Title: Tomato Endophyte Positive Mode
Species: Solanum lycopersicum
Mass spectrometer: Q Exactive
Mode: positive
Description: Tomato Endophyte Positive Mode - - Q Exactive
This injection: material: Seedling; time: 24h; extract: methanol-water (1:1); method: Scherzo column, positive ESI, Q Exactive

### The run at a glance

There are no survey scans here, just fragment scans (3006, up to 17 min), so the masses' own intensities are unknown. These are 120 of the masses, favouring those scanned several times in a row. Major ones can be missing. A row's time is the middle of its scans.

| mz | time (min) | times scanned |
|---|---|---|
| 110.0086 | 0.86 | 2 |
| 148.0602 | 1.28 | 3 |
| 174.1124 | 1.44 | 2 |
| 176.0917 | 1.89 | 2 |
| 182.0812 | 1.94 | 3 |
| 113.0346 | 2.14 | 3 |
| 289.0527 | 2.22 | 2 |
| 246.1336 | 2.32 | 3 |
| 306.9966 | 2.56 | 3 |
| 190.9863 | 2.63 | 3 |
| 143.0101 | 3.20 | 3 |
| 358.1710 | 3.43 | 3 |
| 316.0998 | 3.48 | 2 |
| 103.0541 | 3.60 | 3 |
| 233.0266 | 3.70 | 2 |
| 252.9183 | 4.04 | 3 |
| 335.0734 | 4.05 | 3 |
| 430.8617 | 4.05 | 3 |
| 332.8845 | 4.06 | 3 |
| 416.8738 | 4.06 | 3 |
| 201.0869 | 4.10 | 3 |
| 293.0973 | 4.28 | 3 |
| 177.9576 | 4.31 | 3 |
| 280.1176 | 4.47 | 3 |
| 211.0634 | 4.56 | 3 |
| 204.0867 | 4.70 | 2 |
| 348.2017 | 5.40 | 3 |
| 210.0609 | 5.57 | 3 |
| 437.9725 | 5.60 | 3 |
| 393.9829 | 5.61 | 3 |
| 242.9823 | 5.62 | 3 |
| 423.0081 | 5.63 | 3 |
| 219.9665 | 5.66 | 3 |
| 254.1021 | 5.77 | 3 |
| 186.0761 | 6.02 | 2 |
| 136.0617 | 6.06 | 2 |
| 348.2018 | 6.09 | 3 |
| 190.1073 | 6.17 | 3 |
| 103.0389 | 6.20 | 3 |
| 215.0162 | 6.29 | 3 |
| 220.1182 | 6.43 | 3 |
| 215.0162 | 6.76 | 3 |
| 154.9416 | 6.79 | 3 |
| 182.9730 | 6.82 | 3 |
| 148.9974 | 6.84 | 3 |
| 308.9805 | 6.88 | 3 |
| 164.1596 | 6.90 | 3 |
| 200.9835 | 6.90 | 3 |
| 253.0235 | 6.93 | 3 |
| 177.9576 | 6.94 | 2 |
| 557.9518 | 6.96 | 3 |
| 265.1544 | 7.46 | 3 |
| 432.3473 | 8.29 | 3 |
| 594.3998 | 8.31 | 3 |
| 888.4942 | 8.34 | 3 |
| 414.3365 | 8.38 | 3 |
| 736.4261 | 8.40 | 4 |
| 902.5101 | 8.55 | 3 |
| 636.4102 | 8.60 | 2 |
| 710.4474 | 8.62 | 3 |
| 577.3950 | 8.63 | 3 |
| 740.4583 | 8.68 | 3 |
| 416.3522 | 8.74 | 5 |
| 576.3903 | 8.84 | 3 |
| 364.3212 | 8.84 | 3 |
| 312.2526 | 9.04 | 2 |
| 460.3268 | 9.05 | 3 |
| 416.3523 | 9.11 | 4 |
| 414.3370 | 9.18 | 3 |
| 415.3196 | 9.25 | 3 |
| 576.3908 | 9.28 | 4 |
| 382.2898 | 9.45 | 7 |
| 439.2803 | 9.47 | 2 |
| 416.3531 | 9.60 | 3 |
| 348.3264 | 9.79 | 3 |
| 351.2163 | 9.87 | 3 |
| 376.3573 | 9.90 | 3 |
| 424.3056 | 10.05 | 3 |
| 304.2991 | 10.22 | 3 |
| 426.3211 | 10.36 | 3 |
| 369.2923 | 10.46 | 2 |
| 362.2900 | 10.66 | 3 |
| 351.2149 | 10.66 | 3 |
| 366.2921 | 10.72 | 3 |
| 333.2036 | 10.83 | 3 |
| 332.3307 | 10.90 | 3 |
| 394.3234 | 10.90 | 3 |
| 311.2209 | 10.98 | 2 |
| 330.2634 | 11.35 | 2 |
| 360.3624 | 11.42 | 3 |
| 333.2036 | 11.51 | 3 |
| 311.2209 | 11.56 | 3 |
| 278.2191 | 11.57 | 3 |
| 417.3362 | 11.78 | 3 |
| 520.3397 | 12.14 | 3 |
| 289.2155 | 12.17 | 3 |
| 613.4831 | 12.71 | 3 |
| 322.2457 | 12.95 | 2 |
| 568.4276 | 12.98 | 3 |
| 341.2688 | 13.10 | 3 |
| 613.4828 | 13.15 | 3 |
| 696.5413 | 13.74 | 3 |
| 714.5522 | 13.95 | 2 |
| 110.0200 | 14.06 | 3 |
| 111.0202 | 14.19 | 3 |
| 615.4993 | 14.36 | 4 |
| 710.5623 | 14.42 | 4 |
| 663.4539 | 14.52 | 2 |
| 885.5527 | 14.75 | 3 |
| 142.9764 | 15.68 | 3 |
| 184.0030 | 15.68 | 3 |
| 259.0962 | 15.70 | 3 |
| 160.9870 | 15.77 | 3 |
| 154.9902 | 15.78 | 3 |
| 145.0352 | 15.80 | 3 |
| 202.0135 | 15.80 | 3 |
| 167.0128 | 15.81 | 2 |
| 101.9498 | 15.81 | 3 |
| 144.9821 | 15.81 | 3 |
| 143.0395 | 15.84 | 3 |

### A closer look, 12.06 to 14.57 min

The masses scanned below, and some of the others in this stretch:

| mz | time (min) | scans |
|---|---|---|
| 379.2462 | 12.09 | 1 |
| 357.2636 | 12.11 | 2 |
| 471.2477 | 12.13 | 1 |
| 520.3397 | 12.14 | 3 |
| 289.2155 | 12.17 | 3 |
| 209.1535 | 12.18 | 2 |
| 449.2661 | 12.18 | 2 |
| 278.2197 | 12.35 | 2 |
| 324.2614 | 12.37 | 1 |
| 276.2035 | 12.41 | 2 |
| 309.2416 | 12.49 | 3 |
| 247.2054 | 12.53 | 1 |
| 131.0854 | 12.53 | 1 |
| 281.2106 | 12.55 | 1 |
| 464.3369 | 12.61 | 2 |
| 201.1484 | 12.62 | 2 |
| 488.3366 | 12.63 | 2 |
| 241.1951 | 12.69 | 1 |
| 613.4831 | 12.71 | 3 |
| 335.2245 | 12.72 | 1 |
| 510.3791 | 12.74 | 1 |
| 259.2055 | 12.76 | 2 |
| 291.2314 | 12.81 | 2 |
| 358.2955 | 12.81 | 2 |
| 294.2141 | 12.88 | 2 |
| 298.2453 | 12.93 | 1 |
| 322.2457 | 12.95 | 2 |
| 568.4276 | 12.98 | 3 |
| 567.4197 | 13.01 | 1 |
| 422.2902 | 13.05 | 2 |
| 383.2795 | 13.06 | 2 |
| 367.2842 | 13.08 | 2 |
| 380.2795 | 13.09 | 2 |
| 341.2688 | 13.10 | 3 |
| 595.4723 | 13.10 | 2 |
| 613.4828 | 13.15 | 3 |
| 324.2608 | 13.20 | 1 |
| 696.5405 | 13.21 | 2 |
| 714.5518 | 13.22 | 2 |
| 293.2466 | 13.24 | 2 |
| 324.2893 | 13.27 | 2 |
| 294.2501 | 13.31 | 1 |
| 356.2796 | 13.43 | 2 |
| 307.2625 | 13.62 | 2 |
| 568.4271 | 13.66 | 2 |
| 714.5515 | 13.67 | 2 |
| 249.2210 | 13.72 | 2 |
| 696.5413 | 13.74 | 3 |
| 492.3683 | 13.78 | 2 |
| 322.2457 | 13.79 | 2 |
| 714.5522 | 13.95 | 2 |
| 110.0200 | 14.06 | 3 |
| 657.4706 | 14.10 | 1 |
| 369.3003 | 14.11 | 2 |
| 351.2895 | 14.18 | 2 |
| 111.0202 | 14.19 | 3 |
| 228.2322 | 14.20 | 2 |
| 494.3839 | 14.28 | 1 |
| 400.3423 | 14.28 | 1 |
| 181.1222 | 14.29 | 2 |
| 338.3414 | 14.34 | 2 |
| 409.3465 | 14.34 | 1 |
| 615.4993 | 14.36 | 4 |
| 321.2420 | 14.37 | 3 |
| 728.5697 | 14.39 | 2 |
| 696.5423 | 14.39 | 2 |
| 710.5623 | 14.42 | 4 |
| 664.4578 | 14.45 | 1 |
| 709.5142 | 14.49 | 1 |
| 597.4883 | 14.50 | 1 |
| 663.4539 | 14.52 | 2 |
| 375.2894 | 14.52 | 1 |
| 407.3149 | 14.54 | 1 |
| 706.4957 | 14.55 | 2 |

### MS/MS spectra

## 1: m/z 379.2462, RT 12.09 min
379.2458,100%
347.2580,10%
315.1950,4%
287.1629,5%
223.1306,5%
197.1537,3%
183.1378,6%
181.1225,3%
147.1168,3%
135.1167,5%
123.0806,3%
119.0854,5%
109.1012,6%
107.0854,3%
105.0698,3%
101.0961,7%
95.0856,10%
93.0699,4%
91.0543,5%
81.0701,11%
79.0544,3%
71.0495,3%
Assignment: Tentative composition C20H36NaO5+. A better scan would help confirm this. (p = 0.70).
Assigned peaks: m/z 71.0495 C4H7O+ | m/z 79.0544 C6H7+ | m/z 81.0701 C6H9+ | m/z 91.0543 C7H7+ | m/z 93.0699 C7H9+ | m/z 95.0856 C7H11+ | m/z 101.0961 C6H13O+ | m/z 105.0698 C8H9+ | m/z 107.0854 C8H11+ | m/z 109.1012 C8H13+ | m/z 119.0854 C9H11+ | m/z 123.0806 C8H11O+ | m/z 135.1167 C10H15+ | m/z 147.1168 C11H15+ | m/z 181.1225 C11H17O2+ loss of C9H19NaO3 | m/z 183.1378 C11H19O2+ loss of C9H17NaO3 | m/z 197.1537 C12H21O2+ loss of C8H15NaO3 | m/z 223.1306 C11H20NaO3+ loss of C9H16O2 | m/z 379.2458 C20H36NaO5+ precursor

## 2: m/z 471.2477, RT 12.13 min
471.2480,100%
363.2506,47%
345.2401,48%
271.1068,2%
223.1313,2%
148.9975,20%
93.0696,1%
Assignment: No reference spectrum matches. Formula candidates: C22H41NaO7P+, score 0.41.

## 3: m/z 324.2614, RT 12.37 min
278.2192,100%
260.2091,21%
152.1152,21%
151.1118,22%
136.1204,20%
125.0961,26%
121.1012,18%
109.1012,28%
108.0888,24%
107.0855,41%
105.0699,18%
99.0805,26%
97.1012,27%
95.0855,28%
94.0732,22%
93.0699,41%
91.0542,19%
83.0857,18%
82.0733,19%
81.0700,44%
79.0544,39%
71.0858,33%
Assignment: Likely formula C20H34O3 ([M+H]+, ion C20H35O3+). What was isolated is the M+1 isotope of that ion. (p = 0.73)

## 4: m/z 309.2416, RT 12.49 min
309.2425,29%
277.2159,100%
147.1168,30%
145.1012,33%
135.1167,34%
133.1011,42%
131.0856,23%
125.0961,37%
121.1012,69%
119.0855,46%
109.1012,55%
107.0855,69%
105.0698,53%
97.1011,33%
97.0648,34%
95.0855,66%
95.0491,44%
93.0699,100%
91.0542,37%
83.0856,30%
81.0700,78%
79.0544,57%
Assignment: Level 3: related to FA 18:2;O, with +C (+12.0000 Da). Likely C19H32O3, observed as [M+H]+. The link is tentative.
Assigned peaks: m/z 79.0544 C6H7+ | m/z 81.0700 C6H9+ | m/z 83.0856 C6H11+ | m/z 91.0542 C7H7+ | m/z 93.0699 C7H9+ | m/z 95.0491 C6H7O+ | m/z 95.0855 C7H11+ | m/z 97.0648 C6H9O+ | m/z 97.1011 C7H13+ | m/z 105.0698 C8H9+ | m/z 107.0855 C8H11+ | m/z 109.1012 C8H13+ | m/z 119.0855 C9H11+ loss of C10H22O3 | m/z 121.1012 C9H13+ loss of C10H20O3 | m/z 125.0961 C8H13O+ loss of C11H20O2 | m/z 131.0856 C10H11+ | m/z 133.1011 C10H13+ loss of C9H20O3 | m/z 135.1167 C10H15+ loss of C9H18O3 | m/z 145.1012 C11H13+ | m/z 147.1168 C11H15+ loss of C8H18O3 | m/z 309.2425 C19H33O3+ precursor

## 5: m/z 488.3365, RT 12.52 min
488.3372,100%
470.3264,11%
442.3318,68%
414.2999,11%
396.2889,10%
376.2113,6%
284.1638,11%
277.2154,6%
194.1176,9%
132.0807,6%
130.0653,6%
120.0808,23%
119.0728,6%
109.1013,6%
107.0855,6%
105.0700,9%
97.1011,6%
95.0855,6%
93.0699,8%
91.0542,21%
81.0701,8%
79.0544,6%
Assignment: Ion formula C29H46NO5+; adduct and structure open. (p = 0.99).
Assigned peaks: m/z 79.0544 C6H7+ | m/z 81.0701 C6H9+ | m/z 91.0542 C7H7+ | m/z 93.0699 C7H9+ | m/z 95.0855 C7H11+ | m/z 97.1011 C7H13+ | m/z 105.0700 C8H9+ | m/z 107.0855 C8H11+ | m/z 109.1013 C8H13+ | m/z 120.0808 C8H10N+ | m/z 130.0653 C9H8N+ | m/z 132.0807 C9H10N+ | m/z 194.1176 C11H16NO2+ | m/z 277.2154 C18H29O2+ | m/z 284.1638 C18H22NO2+ | m/z 376.2113 C21H30NO5+ loss of C8H16 | m/z 396.2889 C26H38NO2+ loss of C3H8O3 | m/z 414.2999 C26H40NO3+ loss of C3H6O2 | m/z 442.3318 C28H44NO3+ loss of CH2O2 | m/z 470.3264 C29H44NO4+ loss of H2O | m/z 488.3372 C29H46NO5+ precursor

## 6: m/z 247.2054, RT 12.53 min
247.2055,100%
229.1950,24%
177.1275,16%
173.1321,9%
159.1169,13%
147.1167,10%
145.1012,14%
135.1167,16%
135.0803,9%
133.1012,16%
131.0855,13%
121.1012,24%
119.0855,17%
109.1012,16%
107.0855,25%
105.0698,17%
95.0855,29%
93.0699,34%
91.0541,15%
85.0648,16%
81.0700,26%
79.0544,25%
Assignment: Ion formula C17H27O+; adduct and structure open. (p = 1.00).
Assigned peaks: m/z 79.0544 C6H7+ loss of C11H20O | m/z 81.0700 C6H9+ loss of C11H18O | m/z 85.0648 C5H9O+ loss of C12H18 | m/z 91.0541 C7H7+ loss of C10H20O | m/z 93.0699 C7H9+ loss of C10H18O | m/z 95.0855 C7H11+ loss of C10H16O | m/z 105.0698 C8H9+ loss of C9H18O | m/z 107.0855 C8H11+ loss of C9H16O | m/z 109.1012 C8H13+ loss of C9H14O | m/z 119.0855 C9H11+ loss of C8H16O | m/z 121.1012 C9H13+ loss of C8H14O | m/z 131.0855 C10H11+ loss of C7H16O | m/z 133.1012 C10H13+ loss of C7H14O | m/z 135.0803 C9H11O+ loss of C8H16 | m/z 135.1167 C10H15+ loss of C7H12O | m/z 145.1012 C11H13+ loss of C6H14O | m/z 147.1167 C11H15+ loss of C6H12O | m/z 159.1169 C12H15+ loss of C5H12O | m/z 173.1321 C13H17+ loss of C4H10O | m/z 177.1275 C12H17O+ loss of C5H10 | m/z 229.1950 C17H25+ loss of H2O | m/z 247.2055 C17H27O+ precursor

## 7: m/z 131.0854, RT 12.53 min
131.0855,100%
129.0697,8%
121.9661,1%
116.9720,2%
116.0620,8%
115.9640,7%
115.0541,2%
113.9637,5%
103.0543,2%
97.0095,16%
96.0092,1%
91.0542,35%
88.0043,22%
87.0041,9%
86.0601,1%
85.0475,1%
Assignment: Tentative composition C10H11+.

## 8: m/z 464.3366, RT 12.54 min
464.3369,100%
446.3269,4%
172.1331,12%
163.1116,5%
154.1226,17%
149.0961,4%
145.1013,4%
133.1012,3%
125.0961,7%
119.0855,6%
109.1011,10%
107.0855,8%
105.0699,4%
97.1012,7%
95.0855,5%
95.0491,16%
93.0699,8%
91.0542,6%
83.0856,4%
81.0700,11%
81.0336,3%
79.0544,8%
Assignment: Tentative composition C27H46NO5+. (p = 0.74).
Assigned peaks: m/z 79.0544 C6H7+ | m/z 81.0336 C5H5O+ | m/z 81.0700 C6H9+ | m/z 83.0856 C6H11+ | m/z 91.0542 C7H7+ | m/z 93.0699 C7H9+ | m/z 95.0491 C6H7O+ | m/z 95.0855 C7H11+ | m/z 97.1012 C7H13+ | m/z 105.0699 C8H9+ | m/z 107.0855 C8H11+ | m/z 109.1011 C8H13+ | m/z 119.0855 C9H11+ | m/z 125.0961 C8H13O+ | m/z 133.1012 C10H13+ | m/z 145.1013 C11H13+ | m/z 149.0961 C10H13O+ | m/z 154.1226 C9H16NO+ | m/z 163.1116 C11H15O+ | m/z 172.1331 C9H18NO2+ | m/z 446.3269 C27H44NO4+ loss of H2O | m/z 464.3369 C27H46NO5+ precursor

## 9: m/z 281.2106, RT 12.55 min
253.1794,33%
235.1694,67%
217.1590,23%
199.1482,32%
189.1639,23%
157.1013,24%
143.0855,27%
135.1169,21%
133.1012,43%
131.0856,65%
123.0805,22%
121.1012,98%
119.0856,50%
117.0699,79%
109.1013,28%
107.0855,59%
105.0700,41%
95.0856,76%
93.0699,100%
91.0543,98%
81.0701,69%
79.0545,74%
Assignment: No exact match. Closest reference: 8-[3-oxo-2-[(E)-pent-2-enyl]cyclopenten-1-yl]octanoic acid, CCC=CCC1=C(CCCCCCCC(=O)O)CCC1=O ([M+H]+ 293.2111), shifted by -12.0000 (-C). Formula C17H28O3, [M+H]+. Treat the relationship as a lead only.
Assigned peaks: m/z 79.0545 C6H7+ | m/z 81.0701 C6H9+ | m/z 91.0543 C7H7+ loss of C10H22O3 | m/z 93.0699 C7H9+ loss of C10H20O3 | m/z 95.0856 C7H11+ loss of C10H18O3 | m/z 105.0700 C8H9+ loss of C9H20O3 | m/z 107.0855 C8H11+ loss of C9H18O3 | m/z 109.1013 C8H13+ loss of C9H16O3 | m/z 117.0699 C9H9+ | m/z 119.0856 C9H11+ loss of C8H18O3 | m/z 121.1012 C9H13+ loss of C8H16O3 | m/z 123.0805 C8H11O+ loss of C9H18O2 | m/z 131.0856 C10H11+ | m/z 133.1012 C10H13+ loss of C7H16O3 | m/z 135.1169 C10H15+ loss of C7H14O3 | m/z 143.0855 C11H11+

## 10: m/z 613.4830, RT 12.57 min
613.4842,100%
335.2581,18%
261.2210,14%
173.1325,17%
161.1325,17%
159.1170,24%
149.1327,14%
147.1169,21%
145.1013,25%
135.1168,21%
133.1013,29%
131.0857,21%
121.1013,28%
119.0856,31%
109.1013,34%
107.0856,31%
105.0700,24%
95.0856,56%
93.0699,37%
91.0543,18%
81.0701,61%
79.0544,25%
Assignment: Ion formula C39H65O5+; adduct and structure open. (p = 1.00). Class: Glycerolipids.
Assigned peaks: m/z 79.0544 C6H7+ | m/z 81.0701 C6H9+ | m/z 91.0543 C7H7+ | m/z 93.0699 C7H9+ | m/z 95.0856 C7H11+ | m/z 105.0700 C8H9+ | m/z 107.0856 C8H11+ | m/z 109.1013 C8H13+ | m/z 119.0856 C9H11+ | m/z 121.1013 C9H13+ | m/z 131.0857 C10H11+ | m/z 133.1013 C10H13+ | m/z 135.1168 C10H15+ | m/z 145.1013 C11H13+ | m/z 147.1169 C11H15+ | m/z 149.1327 C11H17+ | m/z 159.1170 C12H15+ | m/z 161.1325 C12H17+ | m/z 173.1325 C13H17+ | m/z 261.2210 C18H29O+ | m/z 335.2581 C21H35O3+ | m/z 613.4842 C39H65O5+ precursor

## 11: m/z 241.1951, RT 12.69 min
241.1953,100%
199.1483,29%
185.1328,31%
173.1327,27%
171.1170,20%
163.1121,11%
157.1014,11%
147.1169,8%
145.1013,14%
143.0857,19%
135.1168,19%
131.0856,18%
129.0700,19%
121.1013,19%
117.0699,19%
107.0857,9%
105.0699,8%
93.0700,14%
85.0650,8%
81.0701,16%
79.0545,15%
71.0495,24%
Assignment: Tentative composition C18H25+. (p = 0.80).
Assigned peaks: m/z 79.0545 C6H7+ loss of C12H18 | m/z 81.0701 C6H9+ loss of C12H16 | m/z 93.0700 C7H9+ loss of C11H16 | m/z 105.0699 C8H9+ loss of C10H16 | m/z 107.0857 C8H11+ loss of C10H14 | m/z 117.0699 C9H9+ loss of C9H16 | m/z 121.1013 C9H13+ loss of C9H12 | m/z 129.0700 C10H9+ loss of C8H16 | m/z 131.0856 C10H11+ loss of C8H14 | m/z 135.1168 C10H15+ loss of C8H10 | m/z 143.0857 C11H11+ loss of C7H14 | m/z 145.1013 C11H13+ loss of C7H12 | m/z 147.1169 C11H15+ loss of C7H10 | m/z 157.1014 C12H13+ loss of C6H12 | m/z 171.1170 C13H15+ loss of C5H10 | m/z 173.1327 C13H17+ loss of C5H8 | m/z 185.1328 C14H17+ loss of C4H8 | m/z 199.1483 C15H19+ loss of C3H6 | m/z 241.1953 C18H25+ precursor

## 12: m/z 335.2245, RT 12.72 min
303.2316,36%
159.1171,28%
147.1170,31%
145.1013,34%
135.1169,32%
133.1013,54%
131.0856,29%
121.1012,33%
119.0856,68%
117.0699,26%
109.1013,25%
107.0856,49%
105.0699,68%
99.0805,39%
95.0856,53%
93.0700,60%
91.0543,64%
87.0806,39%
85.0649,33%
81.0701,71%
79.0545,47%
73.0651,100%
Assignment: Best formula C17H34O4S as [M+H]+; not identified further.
Assigned peaks: m/z 73.0651 C4H9O+ | m/z 79.0545 C6H7+ | m/z 81.0701 C6H9+ | m/z 85.0649 C5H9O+ | m/z 87.0806 C5H11O+ | m/z 91.0543 C7H7+ | m/z 93.0700 C7H9+ | m/z 95.0856 C7H11+ | m/z 99.0805 C6H11O+ | m/z 105.0699 C8H9+ | m/z 107.0856 C8H11+ | m/z 109.1013 C8H13+ | m/z 117.0699 C9H9+ | m/z 119.0856 C9H11+ | m/z 121.1012 C9H13+ | m/z 131.0856 C10H11+ | m/z 133.1013 C10H13+ | m/z 135.1169 C10H15+ | m/z 145.1013 C11H13+ | m/z 147.1170 C11H15+ | m/z 159.1171 C12H15+

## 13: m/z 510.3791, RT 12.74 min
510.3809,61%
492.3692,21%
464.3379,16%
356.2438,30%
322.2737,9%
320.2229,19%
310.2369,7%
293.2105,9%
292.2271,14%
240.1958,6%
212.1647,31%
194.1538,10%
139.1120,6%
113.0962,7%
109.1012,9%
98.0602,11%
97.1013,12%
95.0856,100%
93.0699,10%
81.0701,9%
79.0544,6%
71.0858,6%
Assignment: Ion formula C29H52NO6+; adduct and structure open. (p = 0.92).
Assigned peaks: m/z 71.0858 C5H11+ | m/z 79.0544 C6H7+ | m/z 81.0701 C6H9+ | m/z 93.0699 C7H9+ | m/z 95.0856 C7H11+ | m/z 97.1013 C7H13+ | m/z 98.0602 C5H8NO+ | m/z 109.1012 C8H13+ | m/z 113.0962 C7H13O+ | m/z 139.1120 C9H15O+ | m/z 194.1538 C12H20NO+ | m/z 212.1647 C12H22NO2+ | m/z 240.1958 C14H26NO2+ | m/z 292.2271 C18H30NO2+ | m/z 293.2105 C18H29O3+ | m/z 310.2369 C18H32NO3+ | m/z 320.2229 C19H30NO3+ loss of C10H22O3 | m/z 322.2737 C20H36NO2+ loss of C9H16O4 | m/z 356.2438 C19H34NO5+ loss of C10H18O | m/z 464.3379 C27H46NO5+ loss of C2H6O | m/z 492.3692 C29H50NO5+ loss of H2O | m/z 510.3809 C29H52NO6+ precursor

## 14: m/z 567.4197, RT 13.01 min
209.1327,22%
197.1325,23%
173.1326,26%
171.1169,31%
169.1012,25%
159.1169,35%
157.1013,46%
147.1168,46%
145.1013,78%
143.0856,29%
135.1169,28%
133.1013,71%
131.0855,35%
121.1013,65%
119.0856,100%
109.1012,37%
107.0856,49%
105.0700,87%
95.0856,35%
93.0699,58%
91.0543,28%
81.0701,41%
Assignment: Likely formula C40H54O2 ([M+H]+, ion C40H55O2+). (p = 0.85).
Structure candidates for C40H54O2 [M+H]+, most likely first: Diatoxanthin, CC(C#CC1=C(C)CC(O)CC1(C)C)=CC=CC(C)=CC=CC=C(C)C=CC=C(C)C=CC1=C(C)CC(O)CC1(C)C: 0.11 | not listed: 0.89
Assigned peaks: m/z 81.0701 C6H9+ | m/z 91.0543 C7H7+ | m/z 93.0699 C7H9+ | m/z 95.0856 C7H11+ | m/z 105.0700 C8H9+ | m/z 107.0856 C8H11+ | m/z 109.1012 C8H13+ | m/z 119.0856 C9H11+ | m/z 121.1013 C9H13+ | m/z 131.0855 C10H11+ | m/z 133.1013 C10H13+ | m/z 135.1169 C10H15+ | m/z 143.0856 C11H11+ | m/z 145.1013 C11H13+ | m/z 147.1168 C11H15+ | m/z 157.1013 C12H13+ | m/z 159.1169 C12H15+ | m/z 169.1012 C13H13+ | m/z 171.1169 C13H15+ | m/z 173.1326 C13H17+ | m/z 197.1325 C15H17+ | m/z 209.1327 C16H17+

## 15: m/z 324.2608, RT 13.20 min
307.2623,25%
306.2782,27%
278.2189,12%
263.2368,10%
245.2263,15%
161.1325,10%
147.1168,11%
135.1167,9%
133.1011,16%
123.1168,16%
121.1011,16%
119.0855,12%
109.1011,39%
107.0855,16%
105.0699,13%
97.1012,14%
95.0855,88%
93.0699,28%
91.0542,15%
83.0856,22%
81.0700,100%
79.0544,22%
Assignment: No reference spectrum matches. No formula scored well. Losses from the precursor: C2H6O to 278.2189. By mass alone: 123.1168 C9H15+, 121.1011 C9H13+, 119.0855 C9H11+, 109.1011 C8H13+, 107.0855 C8H11+, 105.0699 C8H9+, 97.1012 C7H13+, 95.0855 C7H11+, 93.0699 C7H9+, 91.0542 C7H7+, 83.0856 C6H11+, 81.0700 C6H9+, 79.0544 C6H7+.

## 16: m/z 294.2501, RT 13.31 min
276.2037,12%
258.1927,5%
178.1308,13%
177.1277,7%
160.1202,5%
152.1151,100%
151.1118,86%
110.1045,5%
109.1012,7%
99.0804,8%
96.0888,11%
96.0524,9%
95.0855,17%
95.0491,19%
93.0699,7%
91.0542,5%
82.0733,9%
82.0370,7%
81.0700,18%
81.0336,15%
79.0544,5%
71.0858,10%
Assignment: Tentative composition C19H33O2+. What was isolated is the M+1 isotope of that ion. (p = 0.83)

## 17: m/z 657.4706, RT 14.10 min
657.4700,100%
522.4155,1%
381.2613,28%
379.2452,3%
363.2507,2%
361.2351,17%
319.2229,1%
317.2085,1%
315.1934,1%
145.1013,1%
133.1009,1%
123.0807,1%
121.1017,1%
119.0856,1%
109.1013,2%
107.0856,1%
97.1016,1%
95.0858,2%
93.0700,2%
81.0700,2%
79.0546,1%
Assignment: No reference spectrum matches. Formula candidates: C38H66NaO7+, score 0.16. By mass alone: 109.1013 C8H13+, 95.0858 C7H11+, 93.0700 C7H9+, 81.0700 C6H9+.

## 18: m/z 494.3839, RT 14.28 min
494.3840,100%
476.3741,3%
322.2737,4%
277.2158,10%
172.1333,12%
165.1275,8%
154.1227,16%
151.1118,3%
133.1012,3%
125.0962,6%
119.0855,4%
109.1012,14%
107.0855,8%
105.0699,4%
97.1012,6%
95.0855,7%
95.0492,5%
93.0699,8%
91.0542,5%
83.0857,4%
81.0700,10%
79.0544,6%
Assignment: Tentative composition C29H52NO5+. (p = 0.63).
Assigned peaks: m/z 79.0544 C6H7+ | m/z 81.0700 C6H9+ | m/z 83.0857 C6H11+ | m/z 91.0542 C7H7+ | m/z 93.0699 C7H9+ | m/z 95.0492 C6H7O+ | m/z 95.0855 C7H11+ | m/z 97.1012 C7H13+ | m/z 105.0699 C8H9+ | m/z 107.0855 C8H11+ | m/z 109.1012 C8H13+ | m/z 119.0855 C9H11+ | m/z 125.0962 C8H13O+ | m/z 133.1012 C10H13+ | m/z 151.1118 C10H15O+ | m/z 154.1227 C9H16NO+ | m/z 165.1275 C11H17O+ | m/z 172.1333 C9H18NO2+ | m/z 277.2158 C18H29O2+ | m/z 322.2737 C20H36NO2+ loss of C9H16O3 | m/z 476.3741 C29H50NO4+ loss of H2O | m/z 494.3840 C29H52NO5+ precursor

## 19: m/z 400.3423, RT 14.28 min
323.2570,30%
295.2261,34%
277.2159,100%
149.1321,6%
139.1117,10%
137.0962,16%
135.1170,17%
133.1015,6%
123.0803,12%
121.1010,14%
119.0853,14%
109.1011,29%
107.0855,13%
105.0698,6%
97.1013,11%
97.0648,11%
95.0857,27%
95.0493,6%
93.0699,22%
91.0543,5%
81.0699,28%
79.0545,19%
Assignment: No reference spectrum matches. Formula candidates: C23H46NO4+, score 0.66. If C23H46NO4+: fragments: 323.2570 C20H35O3+, 149.1321 C11H17+, 139.1117 C9H15O+, 137.0962 C9H13O+, 135.1170 C10H15+, 133.1015 C10H13+, 123.0803 C8H11O+, 121.1010 C9H13+, 119.0853 C9H11+, 109.1011 C8H13+, 107.0855 C8H11+, 105.0698 C8H9+, 97.1013 C7H13+, 97.0648 C6H9O+, 95.0857 C7H11+, 95.0493 C6H7O+, 93.0699 C7H9+, 91.0543 C7H7+, 81.0699 C6H9+, 79.0545 C6H7+.

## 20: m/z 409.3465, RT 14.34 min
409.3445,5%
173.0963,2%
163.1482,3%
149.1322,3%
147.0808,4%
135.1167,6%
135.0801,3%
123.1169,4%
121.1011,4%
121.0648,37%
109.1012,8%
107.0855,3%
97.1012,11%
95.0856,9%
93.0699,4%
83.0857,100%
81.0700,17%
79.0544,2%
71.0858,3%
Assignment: Ion formula C29H45O+; adduct and structure open. (p = 1.00). Class: Steroids and steroid derivatives.
Assigned peaks: m/z 81.0700 C6H9+ | m/z 83.0857 C6H11+ | m/z 95.0856 C7H11+ | m/z 97.1012 C7H13+ | m/z 109.1012 C8H13+ | m/z 121.0648 C8H9O+ | m/z 135.1167 C10H15+ | m/z 409.3445 C29H45O+ precursor

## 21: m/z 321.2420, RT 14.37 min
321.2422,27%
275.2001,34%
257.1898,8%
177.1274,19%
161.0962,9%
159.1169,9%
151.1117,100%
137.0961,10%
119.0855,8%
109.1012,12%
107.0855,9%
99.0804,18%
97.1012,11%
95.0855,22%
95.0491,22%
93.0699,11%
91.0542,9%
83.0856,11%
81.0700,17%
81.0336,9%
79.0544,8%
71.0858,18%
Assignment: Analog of FA 18:3;O; mass difference +26.0157, +C2H2. So [M+H]+ of C20H32O3. Treat the relationship as a lead only.
Assigned peaks: m/z 71.0858 C5H11+ | m/z 79.0544 C6H7+ | m/z 81.0336 C5H5O+ | m/z 81.0700 C6H9+ | m/z 83.0856 C6H11+ | m/z 91.0542 C7H7+ | m/z 93.0699 C7H9+ | m/z 95.0491 C6H7O+ | m/z 95.0855 C7H11+ | m/z 97.1012 C7H13+ | m/z 99.0804 C6H11O+ | m/z 107.0855 C8H11+ | m/z 109.1012 C8H13+ | m/z 119.0855 C9H11+ | m/z 137.0961 C9H13O+ loss of C11H20O2 | m/z 151.1117 C10H15O+ loss of C10H18O2 | m/z 159.1169 C12H15+ loss of C8H18O3 | m/z 161.0962 C11H13O+ loss of C9H20O2 | m/z 177.1274 C12H17O+ loss of C8H16O2 | m/z 321.2422 C20H33O3+ precursor

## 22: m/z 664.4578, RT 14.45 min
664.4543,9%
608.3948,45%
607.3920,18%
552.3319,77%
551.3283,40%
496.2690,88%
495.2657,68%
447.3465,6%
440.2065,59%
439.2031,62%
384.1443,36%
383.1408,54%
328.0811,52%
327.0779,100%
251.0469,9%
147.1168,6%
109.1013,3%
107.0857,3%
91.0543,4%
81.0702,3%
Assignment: Tentative composition C42H64O4P+. What was isolated is the M+1 isotope of that ion.

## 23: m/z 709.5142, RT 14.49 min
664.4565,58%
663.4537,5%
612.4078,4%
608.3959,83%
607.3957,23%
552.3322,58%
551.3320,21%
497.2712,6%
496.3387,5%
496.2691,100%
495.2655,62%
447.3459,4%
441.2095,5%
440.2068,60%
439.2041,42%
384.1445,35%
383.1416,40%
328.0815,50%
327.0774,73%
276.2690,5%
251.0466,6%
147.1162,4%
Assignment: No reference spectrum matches. Formula candidates: C43H69N2O6+, score 0.09. Losses from the precursor: C2H7N to 664.4565.

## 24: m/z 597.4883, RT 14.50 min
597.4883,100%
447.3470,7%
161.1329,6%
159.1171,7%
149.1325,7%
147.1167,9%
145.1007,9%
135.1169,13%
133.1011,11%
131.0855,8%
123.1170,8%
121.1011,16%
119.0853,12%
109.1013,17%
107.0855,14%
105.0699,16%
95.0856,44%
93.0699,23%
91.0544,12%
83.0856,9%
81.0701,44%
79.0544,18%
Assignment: Ion formula C39H65O4+; adduct and structure open. (p = 1.00). Class: Glycerolipids.
Assigned peaks: m/z 79.0544 C6H7+ | m/z 81.0701 C6H9+ | m/z 83.0856 C6H11+ | m/z 91.0544 C7H7+ | m/z 93.0699 C7H9+ | m/z 95.0856 C7H11+ | m/z 105.0699 C8H9+ | m/z 107.0855 C8H11+ | m/z 109.1013 C8H13+ | m/z 119.0853 C9H11+ | m/z 121.1011 C9H13+ | m/z 123.1170 C9H15+ | m/z 131.0855 C10H11+ | m/z 133.1011 C10H13+ | m/z 135.1169 C10H15+ | m/z 145.1007 C11H13+ | m/z 147.1167 C11H15+ | m/z 149.1325 C11H17+ | m/z 159.1171 C12H15+ | m/z 161.1329 C12H17+ | m/z 447.3470 C28H47O4+ loss of C11H18 | m/z 597.4883 C39H65O4+ precursor

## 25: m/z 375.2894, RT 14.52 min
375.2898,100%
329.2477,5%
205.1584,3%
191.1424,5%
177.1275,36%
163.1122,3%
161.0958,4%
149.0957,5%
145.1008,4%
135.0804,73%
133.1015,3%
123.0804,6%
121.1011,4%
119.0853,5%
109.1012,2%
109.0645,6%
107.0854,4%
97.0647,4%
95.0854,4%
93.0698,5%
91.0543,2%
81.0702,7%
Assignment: Ion formula C24H39O3+; adduct and structure open. (p = 0.96). Class: Fatty Acyls.
Assigned peaks: m/z 81.0702 C6H9+ | m/z 93.0698 C7H9+ | m/z 95.0854 C7H11+ | m/z 97.0647 C6H9O+ | m/z 107.0854 C8H11+ | m/z 109.0645 C7H9O+ | m/z 119.0853 C9H11+ | m/z 121.1011 C9H13+ | m/z 123.0804 C8H11O+ | m/z 133.1015 C10H13+ | m/z 135.0804 C9H11O+ | m/z 145.1008 C11H13+ | m/z 149.0957 C10H13O+ | m/z 161.0958 C11H13O+ | m/z 163.1122 C11H15O+ | m/z 177.1275 C12H17O+ loss of C12H22O2 | m/z 191.1424 C13H19O+ loss of C11H20O2 | m/z 205.1584 C14H21O+ loss of C10H18O2 | m/z 329.2477 C22H33O2+ loss of C2H6O | m/z 375.2898 C24H39O3+ precursor

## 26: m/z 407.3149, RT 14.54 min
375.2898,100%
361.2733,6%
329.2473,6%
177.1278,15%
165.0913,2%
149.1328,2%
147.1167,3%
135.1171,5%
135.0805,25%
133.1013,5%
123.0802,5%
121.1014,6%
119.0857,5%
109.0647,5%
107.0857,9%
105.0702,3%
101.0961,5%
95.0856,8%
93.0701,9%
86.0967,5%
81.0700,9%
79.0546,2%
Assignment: Ion formula C25H43O4+; adduct and structure open. (p = 0.97).
Assigned peaks: m/z 81.0700 C6H9+ | m/z 93.0701 C7H9+ | m/z 95.0856 C7H11+ | m/z 101.0961 C6H13O+ | m/z 107.0857 C8H11+ | m/z 109.0647 C7H9O+ | m/z 119.0857 C9H11+ | m/z 121.1014 C9H13+ | m/z 123.0802 C8H11O+ | m/z 133.1013 C10H13+ | m/z 135.0805 C9H11O+ | m/z 135.1171 C10H15+ | m/z 177.1278 C12H17O+ | m/z 329.2473 C22H33O2+ | m/z 361.2733 C23H37O3+ loss of C2H6O | m/z 375.2898 C24H39O3+ loss of CH4O

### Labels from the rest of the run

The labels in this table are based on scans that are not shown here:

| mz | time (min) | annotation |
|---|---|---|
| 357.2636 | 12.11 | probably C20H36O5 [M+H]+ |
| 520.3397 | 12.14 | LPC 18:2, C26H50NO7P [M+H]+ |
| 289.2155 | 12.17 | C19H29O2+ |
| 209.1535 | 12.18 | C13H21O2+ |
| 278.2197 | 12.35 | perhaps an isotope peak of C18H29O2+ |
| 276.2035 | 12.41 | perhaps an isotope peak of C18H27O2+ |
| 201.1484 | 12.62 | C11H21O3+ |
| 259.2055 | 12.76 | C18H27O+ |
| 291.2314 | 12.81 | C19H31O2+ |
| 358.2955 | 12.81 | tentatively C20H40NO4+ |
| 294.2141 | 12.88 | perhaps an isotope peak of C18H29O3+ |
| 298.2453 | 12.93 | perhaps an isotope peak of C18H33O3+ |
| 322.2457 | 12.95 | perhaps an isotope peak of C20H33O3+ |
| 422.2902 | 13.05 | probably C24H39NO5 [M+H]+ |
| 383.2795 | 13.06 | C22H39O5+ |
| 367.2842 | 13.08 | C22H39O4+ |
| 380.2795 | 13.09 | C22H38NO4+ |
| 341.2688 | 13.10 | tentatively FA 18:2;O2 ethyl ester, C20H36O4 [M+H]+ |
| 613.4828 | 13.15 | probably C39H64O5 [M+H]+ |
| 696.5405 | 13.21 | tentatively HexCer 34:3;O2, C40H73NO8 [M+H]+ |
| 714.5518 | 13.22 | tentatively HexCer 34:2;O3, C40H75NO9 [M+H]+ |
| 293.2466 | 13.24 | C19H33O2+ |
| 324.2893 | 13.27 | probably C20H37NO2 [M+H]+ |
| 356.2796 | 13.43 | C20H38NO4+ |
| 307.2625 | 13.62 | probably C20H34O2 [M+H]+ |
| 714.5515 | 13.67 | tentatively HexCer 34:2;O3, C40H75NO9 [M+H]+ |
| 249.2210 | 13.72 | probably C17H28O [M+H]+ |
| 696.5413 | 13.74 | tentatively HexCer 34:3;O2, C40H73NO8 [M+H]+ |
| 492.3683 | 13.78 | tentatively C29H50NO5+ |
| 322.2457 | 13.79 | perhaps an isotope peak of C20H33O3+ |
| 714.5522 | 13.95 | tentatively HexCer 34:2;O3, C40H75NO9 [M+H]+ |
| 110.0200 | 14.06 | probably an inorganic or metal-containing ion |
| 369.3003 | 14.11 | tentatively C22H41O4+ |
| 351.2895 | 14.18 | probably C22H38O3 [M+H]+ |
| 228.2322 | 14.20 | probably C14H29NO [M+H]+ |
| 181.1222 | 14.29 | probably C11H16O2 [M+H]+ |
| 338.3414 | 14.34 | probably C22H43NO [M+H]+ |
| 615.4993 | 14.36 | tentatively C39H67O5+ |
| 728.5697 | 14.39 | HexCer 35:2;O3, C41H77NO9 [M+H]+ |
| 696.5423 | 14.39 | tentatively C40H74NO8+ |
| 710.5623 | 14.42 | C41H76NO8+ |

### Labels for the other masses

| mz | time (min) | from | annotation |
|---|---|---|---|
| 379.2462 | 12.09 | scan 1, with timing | probably [M+Na]+ of the molecule that gives 357.2636 (C20H36O5) |
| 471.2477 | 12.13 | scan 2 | unassigned |
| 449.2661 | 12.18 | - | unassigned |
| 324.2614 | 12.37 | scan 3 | perhaps an isotope peak of C20H35O3+ |
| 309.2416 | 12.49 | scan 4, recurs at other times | probably C19H32O3 [M+H]+ (perhaps background, or a peak's tail) |
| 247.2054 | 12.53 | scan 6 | C17H27O+ |
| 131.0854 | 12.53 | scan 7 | tentatively C10H11+ |
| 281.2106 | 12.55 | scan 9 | probably C17H28O3 [M+H]+ |
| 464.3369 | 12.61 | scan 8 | tentatively C27H46NO5+ |
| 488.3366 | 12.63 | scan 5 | C29H46NO5+ |
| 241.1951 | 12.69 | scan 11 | tentatively C18H25+ |
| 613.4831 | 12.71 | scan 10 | C39H65O5+ |
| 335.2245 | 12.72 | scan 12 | probably C17H34O4S [M+H]+ |
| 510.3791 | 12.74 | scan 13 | C29H52NO6+ |
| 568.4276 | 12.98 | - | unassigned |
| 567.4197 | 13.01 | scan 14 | probably C40H54O2 [M+H]+ |
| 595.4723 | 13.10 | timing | probably [M+H-H2O]+ of the molecule that gives 613.4828 (C39H64O5) |
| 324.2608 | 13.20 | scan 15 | unassigned |
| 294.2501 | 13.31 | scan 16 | perhaps an isotope peak of C19H33O2+ |
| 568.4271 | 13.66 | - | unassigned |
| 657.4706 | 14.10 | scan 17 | unassigned |
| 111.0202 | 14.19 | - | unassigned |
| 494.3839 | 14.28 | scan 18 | tentatively C29H52NO5+ |
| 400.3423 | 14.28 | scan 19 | unassigned |
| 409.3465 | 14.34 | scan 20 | C29H45O+ |
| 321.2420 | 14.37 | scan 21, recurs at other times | probably C20H32O3 [M+H]+ (perhaps background, or a peak's tail) |
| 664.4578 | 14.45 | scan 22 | perhaps an isotope peak of C42H64O4P+ |
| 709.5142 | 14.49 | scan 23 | unassigned |
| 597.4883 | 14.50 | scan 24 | C39H65O4+ |
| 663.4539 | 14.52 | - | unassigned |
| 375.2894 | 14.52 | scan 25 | C24H39O3+ |
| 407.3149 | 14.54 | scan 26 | C25H43O4+ |
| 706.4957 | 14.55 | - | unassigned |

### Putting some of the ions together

- At 12.11 min, 2 masses probably come from one molecule, C20H36O5: 357.2636 [M+H]+ and 379.2462 [M+Na]+.
- At 13.15 min, 2 masses probably come from one molecule, C39H64O5: 613.4828 [M+H]+ and 595.4723 [M+H-H2O]+.